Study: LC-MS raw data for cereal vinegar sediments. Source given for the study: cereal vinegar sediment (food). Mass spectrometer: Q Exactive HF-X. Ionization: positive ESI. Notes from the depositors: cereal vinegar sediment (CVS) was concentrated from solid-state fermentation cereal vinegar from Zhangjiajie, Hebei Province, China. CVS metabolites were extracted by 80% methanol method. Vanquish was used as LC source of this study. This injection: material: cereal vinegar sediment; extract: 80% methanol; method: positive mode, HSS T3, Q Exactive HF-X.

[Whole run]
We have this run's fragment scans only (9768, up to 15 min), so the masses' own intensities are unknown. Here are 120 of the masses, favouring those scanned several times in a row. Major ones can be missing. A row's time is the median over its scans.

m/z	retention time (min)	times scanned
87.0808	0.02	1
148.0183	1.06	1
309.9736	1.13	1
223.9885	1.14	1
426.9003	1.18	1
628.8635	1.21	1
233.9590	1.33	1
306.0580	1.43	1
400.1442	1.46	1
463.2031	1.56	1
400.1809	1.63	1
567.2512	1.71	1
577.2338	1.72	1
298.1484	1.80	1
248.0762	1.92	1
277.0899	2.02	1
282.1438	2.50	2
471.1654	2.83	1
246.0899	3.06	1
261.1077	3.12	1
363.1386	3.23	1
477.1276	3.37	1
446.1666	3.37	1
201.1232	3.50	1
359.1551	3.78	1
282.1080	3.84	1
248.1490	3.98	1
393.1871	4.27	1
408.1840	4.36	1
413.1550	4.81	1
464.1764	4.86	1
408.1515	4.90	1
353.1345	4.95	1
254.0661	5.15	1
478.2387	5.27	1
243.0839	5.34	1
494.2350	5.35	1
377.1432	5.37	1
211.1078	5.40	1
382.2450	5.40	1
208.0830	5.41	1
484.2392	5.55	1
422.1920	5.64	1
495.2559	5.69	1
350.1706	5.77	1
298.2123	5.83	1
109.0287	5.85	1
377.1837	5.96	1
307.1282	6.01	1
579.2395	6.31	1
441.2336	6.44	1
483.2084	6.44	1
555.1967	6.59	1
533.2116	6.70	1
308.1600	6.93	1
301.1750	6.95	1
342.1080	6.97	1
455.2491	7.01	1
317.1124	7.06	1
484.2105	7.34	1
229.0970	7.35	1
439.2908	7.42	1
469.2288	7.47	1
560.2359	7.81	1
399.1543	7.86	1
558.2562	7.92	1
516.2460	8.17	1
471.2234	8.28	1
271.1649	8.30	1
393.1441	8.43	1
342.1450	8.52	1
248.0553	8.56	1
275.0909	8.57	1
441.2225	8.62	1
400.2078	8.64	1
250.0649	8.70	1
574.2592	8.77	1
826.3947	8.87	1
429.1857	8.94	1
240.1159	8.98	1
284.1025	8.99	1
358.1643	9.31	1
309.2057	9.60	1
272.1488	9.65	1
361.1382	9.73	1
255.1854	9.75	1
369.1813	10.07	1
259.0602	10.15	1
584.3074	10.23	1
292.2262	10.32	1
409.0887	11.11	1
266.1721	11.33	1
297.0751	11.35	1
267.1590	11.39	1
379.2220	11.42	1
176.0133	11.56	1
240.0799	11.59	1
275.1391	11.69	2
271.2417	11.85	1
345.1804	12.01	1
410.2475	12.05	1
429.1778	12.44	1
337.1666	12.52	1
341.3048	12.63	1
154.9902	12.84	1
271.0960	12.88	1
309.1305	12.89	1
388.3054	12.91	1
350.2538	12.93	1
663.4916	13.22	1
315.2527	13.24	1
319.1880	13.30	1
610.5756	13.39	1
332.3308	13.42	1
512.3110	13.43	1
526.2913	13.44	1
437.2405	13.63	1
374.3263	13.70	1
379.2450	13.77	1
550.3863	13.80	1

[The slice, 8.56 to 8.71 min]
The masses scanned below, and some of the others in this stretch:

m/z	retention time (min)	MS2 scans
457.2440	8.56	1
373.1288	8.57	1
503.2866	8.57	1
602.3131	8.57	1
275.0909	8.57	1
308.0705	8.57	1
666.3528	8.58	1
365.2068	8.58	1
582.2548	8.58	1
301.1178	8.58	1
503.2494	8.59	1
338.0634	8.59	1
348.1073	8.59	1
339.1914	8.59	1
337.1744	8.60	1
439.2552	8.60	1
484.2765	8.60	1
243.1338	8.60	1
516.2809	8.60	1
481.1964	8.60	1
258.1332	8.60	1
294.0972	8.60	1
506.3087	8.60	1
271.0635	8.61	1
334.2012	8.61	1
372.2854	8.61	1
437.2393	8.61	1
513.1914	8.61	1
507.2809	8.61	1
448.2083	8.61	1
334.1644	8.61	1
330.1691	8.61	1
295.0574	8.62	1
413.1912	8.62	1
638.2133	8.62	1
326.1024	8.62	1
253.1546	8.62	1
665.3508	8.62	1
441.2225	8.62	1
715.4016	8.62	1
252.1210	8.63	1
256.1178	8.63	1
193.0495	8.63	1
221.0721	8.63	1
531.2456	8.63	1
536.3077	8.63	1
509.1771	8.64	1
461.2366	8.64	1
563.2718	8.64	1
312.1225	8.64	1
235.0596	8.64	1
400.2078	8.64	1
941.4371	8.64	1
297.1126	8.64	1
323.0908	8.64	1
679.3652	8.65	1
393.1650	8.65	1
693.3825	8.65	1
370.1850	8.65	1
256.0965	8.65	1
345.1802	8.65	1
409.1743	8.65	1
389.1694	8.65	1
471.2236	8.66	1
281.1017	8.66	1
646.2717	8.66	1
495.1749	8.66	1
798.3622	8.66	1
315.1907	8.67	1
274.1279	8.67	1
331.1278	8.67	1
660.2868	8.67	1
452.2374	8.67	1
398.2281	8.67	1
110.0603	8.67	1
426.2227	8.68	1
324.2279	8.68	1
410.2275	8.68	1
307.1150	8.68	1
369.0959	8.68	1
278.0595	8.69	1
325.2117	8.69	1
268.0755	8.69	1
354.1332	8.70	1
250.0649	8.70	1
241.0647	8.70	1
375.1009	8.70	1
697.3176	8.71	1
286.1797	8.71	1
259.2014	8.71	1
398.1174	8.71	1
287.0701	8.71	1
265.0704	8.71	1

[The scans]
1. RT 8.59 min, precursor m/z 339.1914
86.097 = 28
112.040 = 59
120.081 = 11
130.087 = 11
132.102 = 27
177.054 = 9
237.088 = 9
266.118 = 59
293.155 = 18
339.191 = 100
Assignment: Ranked ion formulas (unconfirmed): C17H27N2O5+, score 0.78. If right, neutral C17H26N2O5, [M+H]+. Assuming C17H27N2O5+: fragment formulas: 237.088 C11H13N2O4+, 132.102 C6H14NO2+, 130.087 C6H12NO2+, 120.081 C8H10N+, 112.040 C5H6NO2+, 86.097 C5H12N+.

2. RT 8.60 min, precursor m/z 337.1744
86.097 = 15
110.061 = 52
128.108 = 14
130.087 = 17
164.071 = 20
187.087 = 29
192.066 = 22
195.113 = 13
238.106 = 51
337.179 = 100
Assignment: Small ions: 130.087 C6H12NO2+, 128.108 C7H14NO+, 110.061 C6H8NO+, 86.097 C5H12N+. Commonly read as 86.097 (leucine or isoleucine immonium), though other structures fit.

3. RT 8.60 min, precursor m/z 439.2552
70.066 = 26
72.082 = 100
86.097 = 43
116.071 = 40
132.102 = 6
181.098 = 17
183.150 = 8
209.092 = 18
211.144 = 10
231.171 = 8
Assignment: C21H35N4O6+; most likely C21H34N4O6 as [M+H]+. No structure assigned.
Peak formulas, by exact mass: 70.066: C4H8N+; 72.082: C4H10N+; 86.097: C5H12N+; 116.071: C5H10NO2+; 132.102: C6H14NO2+; 181.098: C9H13N2O2+; 183.150: C10H19N2O+; 209.092: C10H13N2O3+; 211.144: C11H19N2O2+; 231.171: C11H23N2O3+

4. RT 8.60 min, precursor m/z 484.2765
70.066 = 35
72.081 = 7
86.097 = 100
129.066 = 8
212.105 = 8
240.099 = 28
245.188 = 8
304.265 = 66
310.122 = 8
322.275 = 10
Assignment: C22H38N5O7+; most likely C22H37N5O7 as [M+H]+. No structure assigned.
Ranked candidates for C22H37N5O7 [M+H]+: CCC(C)C(NC(=O)C(NC(=O)C(CCC(N)=O)NC(=O)C1CCC(=O)N1)C(C)CC)C(=O)O (in silico) (0.06); CCC(C)C(NC(=O)C(CCC(N)=O)NC(=O)C1CCC(=O)N1)C(=O)NC(CC(C)C)C(=O)O (in silico) (0.04); other (0.90)
Peak formulas, by exact mass: 70.066: C4H8N+; 72.081: C4H10N+; 86.097: C5H12N+; 129.066: C5H9N2O2+; 212.105: C9H14N3O3+; 240.099: C10H14N3O4+; 245.188: C12H25N2O3+; 304.265: C20H34NO+; 322.275: C20H36NO2+

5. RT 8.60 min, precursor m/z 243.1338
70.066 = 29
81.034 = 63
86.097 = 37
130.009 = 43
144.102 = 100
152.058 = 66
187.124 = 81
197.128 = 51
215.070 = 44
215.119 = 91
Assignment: C11H19N2O4+; most likely C11H18N2O4 as [M+H]+. No structure assigned.
Peak formulas, by exact mass: 70.066: C4H8N+; 81.034: C5H5O+; 86.097: C5H12N+; 144.102: C7H14NO2+ (loss of C4H5NO2); 152.058: C7H8N2O2+•; 197.128: C10H17N2O2+ (loss of CH2O2)

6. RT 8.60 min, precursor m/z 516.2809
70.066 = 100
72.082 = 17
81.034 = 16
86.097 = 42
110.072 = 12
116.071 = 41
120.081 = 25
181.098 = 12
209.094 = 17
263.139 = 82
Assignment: Ranked ion formulas (unconfirmed): C26H38N5O6+, score 0.11. Small ions: 120.081 C8H10N+, 116.071 C5H10NO2+, 110.072 C5H8N3+, 86.097 C5H12N+, 81.034 C5H5O+, 72.082 C4H10N+, 70.066 C4H8N+. Commonly read as 120.081 (phenylalanine immonium), 86.097 (leucine or isoleucine immonium), 70.066 (proline immonium), though other structures fit.

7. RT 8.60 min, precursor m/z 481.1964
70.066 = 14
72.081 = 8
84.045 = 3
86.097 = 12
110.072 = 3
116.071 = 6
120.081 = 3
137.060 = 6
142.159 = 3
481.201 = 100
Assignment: Small ions: 142.159 C9H20N+, 120.081 C8H10N+, 116.071 C5H10NO2+, 110.072 C5H8N3+, 86.097 C5H12N+, 84.045 C4H6NO+, 72.081 C4H10N+. Commonly read as 120.081 (phenylalanine immonium), 110.072 (histidine immonium), 86.097 (leucine or isoleucine immonium), though other structures fit.

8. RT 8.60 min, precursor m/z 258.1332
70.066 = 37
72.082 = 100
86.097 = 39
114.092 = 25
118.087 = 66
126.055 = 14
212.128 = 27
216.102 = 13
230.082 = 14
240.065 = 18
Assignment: The ion is C12H20NO5+. Class: Carboxylic acids and derivatives. May be an in-source fragment.
Peak formulas, by exact mass: 70.066: C4H8N+; 72.082: C4H10N+; 86.097: C5H12N+; 114.092: C6H12NO+; 118.087: C5H12NO2+; 126.055: C6H8NO2+; 212.128: C11H18NO3+ (loss of CH2O2)

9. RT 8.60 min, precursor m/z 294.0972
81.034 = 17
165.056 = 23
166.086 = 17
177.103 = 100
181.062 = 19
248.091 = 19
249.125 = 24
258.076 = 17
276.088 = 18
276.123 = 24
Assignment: Best ion formula, uncertain: C14H16NO6+.

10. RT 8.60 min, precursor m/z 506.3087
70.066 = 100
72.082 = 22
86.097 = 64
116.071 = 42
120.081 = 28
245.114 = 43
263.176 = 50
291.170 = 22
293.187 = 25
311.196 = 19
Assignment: Small ions: 120.081 C8H10N+, 116.071 C5H10NO2+, 86.097 C5H12N+, 70.066 C4H8N+. Commonly read as 120.081 (phenylalanine immonium), 86.097 (leucine or isoleucine immonium), 70.066 (proline immonium), though other structures fit.

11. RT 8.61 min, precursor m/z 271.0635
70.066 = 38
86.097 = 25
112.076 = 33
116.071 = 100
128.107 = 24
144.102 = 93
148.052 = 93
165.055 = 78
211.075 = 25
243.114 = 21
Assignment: Small ions: 70.066 C4H8N+. Commonly read as 70.066 (proline immonium), though other structures fit.

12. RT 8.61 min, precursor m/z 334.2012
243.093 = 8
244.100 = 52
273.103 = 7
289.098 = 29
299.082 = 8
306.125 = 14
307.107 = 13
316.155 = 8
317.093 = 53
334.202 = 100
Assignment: Reads as calcium adduct ion (CaC13H32N3O4+).

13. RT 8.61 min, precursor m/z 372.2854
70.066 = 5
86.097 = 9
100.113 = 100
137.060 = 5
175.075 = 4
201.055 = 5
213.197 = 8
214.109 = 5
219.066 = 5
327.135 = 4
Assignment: C19H38N3O4+; most likely C19H37N3O4 as [M+H]+. No structure assigned.
Peak formulas, by exact mass: 70.066: C4H8N+; 86.097: C5H12N+; 100.113: C6H14N+; 137.060: C8H9O2+; 175.075: C11H11O2+; 213.197: C12H25N2O+; 214.109: C10H16NO4+

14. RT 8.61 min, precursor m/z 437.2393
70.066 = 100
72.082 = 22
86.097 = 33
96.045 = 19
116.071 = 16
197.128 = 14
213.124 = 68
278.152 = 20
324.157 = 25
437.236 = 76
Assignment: Ranked ion formulas (unconfirmed): C21H33N4O6+, score 0.45. Small ions: 116.071 C5H10NO2+, 96.045 C5H6NO+, 86.097 C5H12N+, 72.082 C4H10N+, 70.066 C4H8N+. Commonly read as 86.097 (leucine or isoleucine immonium), 70.066 (proline immonium), though other structures fit.

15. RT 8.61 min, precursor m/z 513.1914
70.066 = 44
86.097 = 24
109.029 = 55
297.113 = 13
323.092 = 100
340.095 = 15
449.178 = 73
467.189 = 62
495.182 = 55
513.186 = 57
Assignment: Neutral losses: H2O to 495.182, CH2O2 to 467.189, CH2O2 + H2O to 449.178. Small ions: 109.029 C6H5O2+, 86.097 C5H12N+, 70.066 C4H8N+. Commonly read as 86.097 (leucine or isoleucine immonium), 70.066 (proline immonium), though other structures fit.

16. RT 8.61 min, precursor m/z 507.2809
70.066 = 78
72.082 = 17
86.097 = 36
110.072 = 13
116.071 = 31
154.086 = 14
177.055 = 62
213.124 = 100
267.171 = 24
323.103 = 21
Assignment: Best ion formula, uncertain: C25H39N4O7+. This spectrum alone may not be enough to confirm it.
Peak formulas, by exact mass: 70.066: C4H8N+; 72.082: C4H10N+; 86.097: C5H12N+; 110.072: C5H8N3+; 116.071: C5H10NO2+; 154.086: C8H12NO2+; 177.055: C10H9O3+; 213.124: C10H17N2O3+; 267.171: C14H23N2O3+

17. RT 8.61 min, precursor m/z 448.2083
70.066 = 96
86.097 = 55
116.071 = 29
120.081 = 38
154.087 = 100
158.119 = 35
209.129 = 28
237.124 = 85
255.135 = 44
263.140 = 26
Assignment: Best ion formula, uncertain: C22H30N3O7+.
Peak formulas, by exact mass: 70.066: C4H8N+; 86.097: C5H12N+; 116.071: C5H10NO2+; 120.081: C8H10N+; 154.087: C8H12NO2+; 158.119: C8H16NO2+; 209.129: C11H17N2O2+; 237.124: C12H17N2O3+; 255.135: C12H19N2O4+; 263.140: C14H19N2O3+

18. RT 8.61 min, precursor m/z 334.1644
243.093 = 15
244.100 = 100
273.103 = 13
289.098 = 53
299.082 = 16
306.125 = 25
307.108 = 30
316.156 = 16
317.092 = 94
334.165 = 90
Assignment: Likely metal adduct ion.

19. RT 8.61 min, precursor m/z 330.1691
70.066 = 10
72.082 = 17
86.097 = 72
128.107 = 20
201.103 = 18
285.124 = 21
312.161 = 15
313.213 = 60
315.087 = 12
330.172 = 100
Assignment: Best ion formula, uncertain: C19H24NO4+.
Peak formulas, by exact mass: 70.066: C4H8N+; 72.082: C4H10N+; 86.097: C5H12N+; 128.107: C7H14NO+; 312.161: C19H22NO3+ (loss of H2O); 330.172: precursor

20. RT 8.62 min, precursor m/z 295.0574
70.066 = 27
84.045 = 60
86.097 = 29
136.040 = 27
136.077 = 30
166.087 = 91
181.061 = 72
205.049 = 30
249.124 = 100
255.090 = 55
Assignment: Small ions: 136.077 C8H10NO+, 86.097 C5H12N+, 84.045 C4H6NO+. Commonly read as 136.077 (tyrosine immonium), 86.097 (leucine or isoleucine immonium), 84.045 (glutamate or glutamine fragment), though other structures fit.

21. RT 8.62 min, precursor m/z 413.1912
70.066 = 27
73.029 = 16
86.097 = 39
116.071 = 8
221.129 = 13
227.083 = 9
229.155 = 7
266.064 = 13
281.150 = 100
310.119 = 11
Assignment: Neutral losses: C5H8O4 to 281.150. Small ions: 116.071 C5H10NO2+, 86.097 C5H12N+, 73.029 C3H5O2+, 70.066 C4H8N+. Commonly read as 86.097 (leucine or isoleucine immonium), 70.066 (proline immonium), though other structures fit.

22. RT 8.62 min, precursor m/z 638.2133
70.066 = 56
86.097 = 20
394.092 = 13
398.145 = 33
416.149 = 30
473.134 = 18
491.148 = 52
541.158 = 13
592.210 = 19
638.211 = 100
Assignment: Neutral losses: CH2O2 to 592.210. Small ions: 86.097 C5H12N+, 70.066 C4H8N+. Commonly read as 86.097 (leucine or isoleucine immonium), 70.066 (proline immonium), though other structures fit.

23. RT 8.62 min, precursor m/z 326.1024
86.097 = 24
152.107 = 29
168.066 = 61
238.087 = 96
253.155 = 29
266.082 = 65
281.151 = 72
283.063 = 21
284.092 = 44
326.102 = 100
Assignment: Neutral losses: C2H2O to 284.092, C2H4O2 to 266.082. Small ions: 168.066 C8H10NO3+, 152.107 C9H14NO+, 86.097 C5H12N+. Commonly read as 86.097 (leucine or isoleucine immonium), though other structures fit.

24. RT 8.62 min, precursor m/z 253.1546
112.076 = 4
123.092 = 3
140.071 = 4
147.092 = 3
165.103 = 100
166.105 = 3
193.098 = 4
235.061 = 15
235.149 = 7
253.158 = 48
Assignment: The ion is C13H21N2O3+.
Peak formulas, by exact mass: 140.071: C7H10NO2+; 165.103: C9H13N2O+ (loss of C4H8O2); 193.098: C10H13N2O2+ (loss of C3H8O); 253.158: precursor

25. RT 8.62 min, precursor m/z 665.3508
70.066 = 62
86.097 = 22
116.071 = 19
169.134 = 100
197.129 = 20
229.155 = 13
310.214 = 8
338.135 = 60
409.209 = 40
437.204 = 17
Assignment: Small ions: 169.134 C9H17N2O+, 116.071 C5H10NO2+, 86.097 C5H12N+, 70.066 C4H8N+. Commonly read as 86.097 (leucine or isoleucine immonium), 70.066 (proline immonium), though other structures fit.

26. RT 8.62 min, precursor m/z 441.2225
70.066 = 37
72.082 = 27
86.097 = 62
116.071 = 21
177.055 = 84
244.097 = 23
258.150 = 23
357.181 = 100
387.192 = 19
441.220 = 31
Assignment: Ranked ion formulas (unconfirmed): C21H33N2O8+, score 0.46. Neutral losses: 3 H2O to 387.192. Small ions: 116.071 C5H10NO2+, 86.097 C5H12N+, 72.082 C4H10N+, 70.066 C4H8N+. Commonly read as 86.097 (leucine or isoleucine immonium), 70.066 (proline immonium), though other structures fit.

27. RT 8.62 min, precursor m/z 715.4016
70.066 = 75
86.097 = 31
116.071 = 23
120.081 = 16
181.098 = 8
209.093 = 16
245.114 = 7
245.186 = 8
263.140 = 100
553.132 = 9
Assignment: Small ions: 120.081 C8H10N+, 116.071 C5H10NO2+, 86.097 C5H12N+. Commonly read as 120.081 (phenylalanine immonium), 86.097 (leucine or isoleucine immonium), though other structures fit.

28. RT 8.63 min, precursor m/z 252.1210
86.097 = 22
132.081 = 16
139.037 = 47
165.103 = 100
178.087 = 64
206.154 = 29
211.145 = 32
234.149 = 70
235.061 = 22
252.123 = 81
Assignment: Small ions: 86.097 C5H12N+. Commonly read as 86.097 (leucine or isoleucine immonium), though other structures fit.

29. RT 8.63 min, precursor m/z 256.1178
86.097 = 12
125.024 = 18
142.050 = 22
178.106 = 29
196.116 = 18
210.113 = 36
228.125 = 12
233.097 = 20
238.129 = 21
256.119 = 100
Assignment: C12H18NO5+; most likely C12H17NO5 as [M+H]+. No structure assigned.
Peak formulas, by exact mass: 86.097: C5H12N+; 125.024: C6H5O3+; 142.050: C6H8NO3+; 210.113: C11H16NO3+ (loss of CH2O2); 228.125: C11H18NO4+ (loss of CO); 256.119: precursor

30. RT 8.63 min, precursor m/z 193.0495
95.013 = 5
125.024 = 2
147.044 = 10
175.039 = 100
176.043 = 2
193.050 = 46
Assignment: C10H9O4+; most likely C10H8O4 as [M+H]+. No structure assigned.
Ranked candidates for C10H8O4 [M+H]+: furan-2-yl-[5-(hydroxymethyl)furan-2-yl]methanone, O=C(c1ccco1)c1ccc(CO)o1 (0.21); Furoin, O=C(c1ccco1)C(O)c1ccco1 (0.07); other (0.72)
Peak formulas, by exact mass: 95.013: C5H3O2+ (loss of C5H6O2); 147.044: C9H7O2+ (loss of CH2O2); 175.039: C10H7O3+ (loss of H2O); 193.050: precursor

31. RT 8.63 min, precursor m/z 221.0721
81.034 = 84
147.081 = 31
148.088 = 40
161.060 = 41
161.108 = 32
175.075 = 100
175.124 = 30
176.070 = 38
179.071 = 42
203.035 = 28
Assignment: Small ions: 81.034 C5H5O+.

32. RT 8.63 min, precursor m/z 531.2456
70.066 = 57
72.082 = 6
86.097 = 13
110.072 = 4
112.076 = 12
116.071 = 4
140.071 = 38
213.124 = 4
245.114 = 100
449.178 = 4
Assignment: Small ions: 140.071 C7H10NO2+, 112.076 C6H10NO+, 86.097 C5H12N+, 70.066 C4H8N+. Commonly read as 70.066 (proline immonium), though other structures fit.

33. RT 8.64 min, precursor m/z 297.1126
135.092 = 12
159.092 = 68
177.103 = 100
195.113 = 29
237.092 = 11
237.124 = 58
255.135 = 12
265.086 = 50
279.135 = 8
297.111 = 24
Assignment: Ranked ion formulas (unconfirmed): C11H17N6O2S+, score 0.70. If right, neutral C11H16N6O2S, [M+H]+. Assuming C11H17N6O2S+: assigned product ions: 237.092 C9H13N6S+, 135.092 C8H11N2+. Neutral losses: C2H4O2 to 237.092.

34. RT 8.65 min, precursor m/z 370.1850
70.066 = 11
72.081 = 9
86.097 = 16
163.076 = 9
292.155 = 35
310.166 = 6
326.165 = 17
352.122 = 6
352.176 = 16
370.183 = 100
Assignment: Neutral losses: H2O to 352.176, C2H4O2 to 310.166. Small ions: 86.097 C5H12N+, 72.081 C4H10N+. Commonly read as 86.097 (leucine or isoleucine immonium), though other structures fit.

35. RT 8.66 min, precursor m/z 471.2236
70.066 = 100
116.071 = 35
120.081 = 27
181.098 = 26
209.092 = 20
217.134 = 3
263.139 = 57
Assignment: C24H31N4O6+; most likely C24H30N4O6 as [M+H]+. No structure assigned. Class: Polypeptides.
Ranked candidates: O=C1CCC(C(=O)N2CCCC2C(=O)NC(Cc2ccccc2)C(=O)N2CCCC2C(=O)O)N1 as [M+H]+ (in silico) (0.07); O=C1CCC(C(=O)N2CCCC2C(=O)N2CCCC2C(=O)NC(Cc2ccccc2)C(=O)O)N1 as [M+H]+ (in silico) (0.05); NC(CCC(=O)O)C(=O)N1CCCC1C(=O)NC(Cc1ccccc1)C(=O)N1CCCC1C(=O)O as [M+H-H2O]+ (in silico) (0.03); other (0.85)
Peak formulas, by exact mass: 70.066: C4H8N+; 116.071: C5H10NO2+; 120.081: C8H10N+; 181.098: C9H13N2O2+; 209.092: C10H13N2O3+; 263.139: C14H19N2O3+

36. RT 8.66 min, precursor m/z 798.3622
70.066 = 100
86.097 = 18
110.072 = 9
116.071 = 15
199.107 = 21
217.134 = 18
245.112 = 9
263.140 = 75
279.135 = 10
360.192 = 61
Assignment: Small ions: 116.071 C5H10NO2+, 110.072 C5H8N3+, 86.097 C5H12N+, 70.066 C4H8N+. Commonly read as 86.097 (leucine or isoleucine immonium), 70.066 (proline immonium), though other structures fit.

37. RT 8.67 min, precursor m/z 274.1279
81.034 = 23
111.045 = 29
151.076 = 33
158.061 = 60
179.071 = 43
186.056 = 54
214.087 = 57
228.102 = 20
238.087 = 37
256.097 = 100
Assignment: The ion is C12H20NO6+. This scan alone may not settle the call.
Peak formulas, by exact mass: 81.034: C5H5O+; 111.045: C6H7O2+; 151.076: C9H11O2+; 158.061: C10H8NO+; 179.071: C10H11O3+; 186.056: C11H8NO2+

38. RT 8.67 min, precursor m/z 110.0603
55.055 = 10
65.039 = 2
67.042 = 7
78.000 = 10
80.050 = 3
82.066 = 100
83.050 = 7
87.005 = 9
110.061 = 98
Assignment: The ion is C6H8NO+. May be an in-source fragment.
Peak formulas, by exact mass: 55.055: C4H7+ (loss of C2HNO); 82.066: C5H8N+ (loss of CO); 83.050: C5H7O+ (loss of HCN); 110.061: precursor

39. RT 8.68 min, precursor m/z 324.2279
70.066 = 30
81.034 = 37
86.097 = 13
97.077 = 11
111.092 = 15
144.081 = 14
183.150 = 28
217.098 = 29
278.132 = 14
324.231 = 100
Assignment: Best ion formula, uncertain: C17H30N3O3+. Another ion of the same compound would help confirm this.
Peak formulas, by exact mass: 70.066: C4H8N+; 81.034: C5H5O+; 86.097: C5H12N+; 97.077: C5H9N2+; 111.092: C6H11N2+; 144.081: C10H10N+; 183.150: C10H19N2O+; 324.231: precursor

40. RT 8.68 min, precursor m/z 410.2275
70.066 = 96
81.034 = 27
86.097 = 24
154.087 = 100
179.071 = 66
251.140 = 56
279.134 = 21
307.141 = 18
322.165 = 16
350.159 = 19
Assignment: C20H32N3O6+; most likely C20H31N3O6 as [M+H]+. No structure assigned.
Peak formulas, by exact mass: 70.066: C4H8N+; 81.034: C5H5O+; 86.097: C5H12N+; 154.087: C8H12NO2+; 179.071: C10H11O3+; 251.140: C13H19N2O3+; 279.134: C14H19N2O4+

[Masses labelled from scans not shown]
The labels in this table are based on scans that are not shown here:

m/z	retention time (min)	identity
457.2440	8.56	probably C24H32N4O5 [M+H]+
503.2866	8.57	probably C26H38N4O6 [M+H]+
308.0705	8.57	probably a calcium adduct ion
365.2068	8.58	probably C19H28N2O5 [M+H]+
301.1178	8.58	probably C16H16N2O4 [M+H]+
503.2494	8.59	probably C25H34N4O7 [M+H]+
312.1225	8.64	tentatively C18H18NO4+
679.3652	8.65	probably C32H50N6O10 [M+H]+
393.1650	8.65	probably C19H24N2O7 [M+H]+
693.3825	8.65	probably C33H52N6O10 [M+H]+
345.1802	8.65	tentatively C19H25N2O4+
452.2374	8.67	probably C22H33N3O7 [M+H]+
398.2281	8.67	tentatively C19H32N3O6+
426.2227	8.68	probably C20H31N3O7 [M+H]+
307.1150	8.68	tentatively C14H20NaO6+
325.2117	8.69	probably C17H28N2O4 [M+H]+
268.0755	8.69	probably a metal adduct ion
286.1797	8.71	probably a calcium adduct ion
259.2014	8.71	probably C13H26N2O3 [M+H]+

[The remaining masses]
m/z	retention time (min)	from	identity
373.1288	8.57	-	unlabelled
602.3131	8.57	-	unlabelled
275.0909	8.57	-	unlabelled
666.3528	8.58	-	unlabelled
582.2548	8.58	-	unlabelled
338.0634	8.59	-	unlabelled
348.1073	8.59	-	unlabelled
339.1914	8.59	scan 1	unlabelled
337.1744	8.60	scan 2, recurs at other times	unlabelled (perhaps background, or a peak's tail)
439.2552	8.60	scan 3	probably C21H34N4O6 [M+H]+
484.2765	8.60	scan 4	probably C22H37N5O7 [M+H]+
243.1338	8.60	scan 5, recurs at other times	probably C11H18N2O4 [M+H]+ (perhaps background, or a peak's tail)
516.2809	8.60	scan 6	unlabelled
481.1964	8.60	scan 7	unlabelled
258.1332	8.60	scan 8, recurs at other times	C12H20NO5+ (perhaps background, or a peak's tail)
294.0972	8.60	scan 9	tentatively C14H16NO6+
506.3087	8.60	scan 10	unlabelled
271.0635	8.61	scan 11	unlabelled
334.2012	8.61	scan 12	probably a calcium adduct ion
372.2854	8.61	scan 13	probably C19H37N3O4 [M+H]+
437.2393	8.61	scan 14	unlabelled
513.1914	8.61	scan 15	unlabelled
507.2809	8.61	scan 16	tentatively C25H39N4O7+
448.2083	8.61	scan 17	tentatively C22H30N3O7+
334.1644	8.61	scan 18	probably a metal adduct ion
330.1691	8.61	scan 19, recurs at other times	tentatively C19H24NO4+ (perhaps background, or a peak's tail)
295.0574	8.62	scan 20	unlabelled
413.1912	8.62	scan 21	unlabelled
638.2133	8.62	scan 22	unlabelled
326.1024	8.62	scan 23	unlabelled
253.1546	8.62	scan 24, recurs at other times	C13H21N2O3+ (perhaps background, or a peak's tail)
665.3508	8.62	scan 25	unlabelled
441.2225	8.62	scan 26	unlabelled
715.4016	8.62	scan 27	unlabelled
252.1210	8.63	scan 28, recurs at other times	unlabelled (perhaps background, or a peak's tail)
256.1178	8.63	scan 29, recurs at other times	probably C12H17NO5 [M+H]+ (perhaps background, or a peak's tail)
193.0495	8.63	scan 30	probably C10H8O4 [M+H]+
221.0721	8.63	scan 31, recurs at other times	unlabelled (perhaps background, or a peak's tail)
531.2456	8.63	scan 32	unlabelled
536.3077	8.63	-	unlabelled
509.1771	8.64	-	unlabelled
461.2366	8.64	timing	probably [M+Na]+ of the molecule that gives 439.2552 (C21H34N4O6)
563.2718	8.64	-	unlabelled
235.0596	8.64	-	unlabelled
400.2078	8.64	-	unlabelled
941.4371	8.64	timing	probably [2M+H]+ of the molecule that gives 471.2236 (C24H30N4O6)
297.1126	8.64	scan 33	unlabelled
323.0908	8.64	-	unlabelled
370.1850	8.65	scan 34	unlabelled
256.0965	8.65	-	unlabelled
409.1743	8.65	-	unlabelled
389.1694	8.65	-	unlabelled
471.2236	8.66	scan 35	probably C24H30N4O6 [M+H]+
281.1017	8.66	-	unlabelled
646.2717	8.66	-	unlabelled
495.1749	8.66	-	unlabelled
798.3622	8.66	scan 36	unlabelled
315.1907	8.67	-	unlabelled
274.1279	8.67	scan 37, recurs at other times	probably C12H20NO6+ (perhaps background, or a peak's tail)
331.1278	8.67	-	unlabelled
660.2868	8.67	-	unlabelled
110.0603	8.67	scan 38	probably C6H8NO+
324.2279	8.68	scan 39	tentatively C17H30N3O3+
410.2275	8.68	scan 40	probably C20H31N3O6 [M+H]+
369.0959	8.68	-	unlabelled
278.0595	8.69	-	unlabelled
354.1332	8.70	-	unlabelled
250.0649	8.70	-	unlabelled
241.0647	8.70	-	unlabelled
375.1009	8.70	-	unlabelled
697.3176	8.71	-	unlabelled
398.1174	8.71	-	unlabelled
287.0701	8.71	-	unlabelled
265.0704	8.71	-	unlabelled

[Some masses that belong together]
- At 8.60 min, 2 masses probably come from one molecule, C21H34N4O6: 439.2552 [M+H]+ and 461.2366 [M+Na]+.
- At 8.66 min, 2 masses probably come from one molecule, C24H30N4O6: 471.2236 [M+H]+ and 941.4371 [2M+H]+.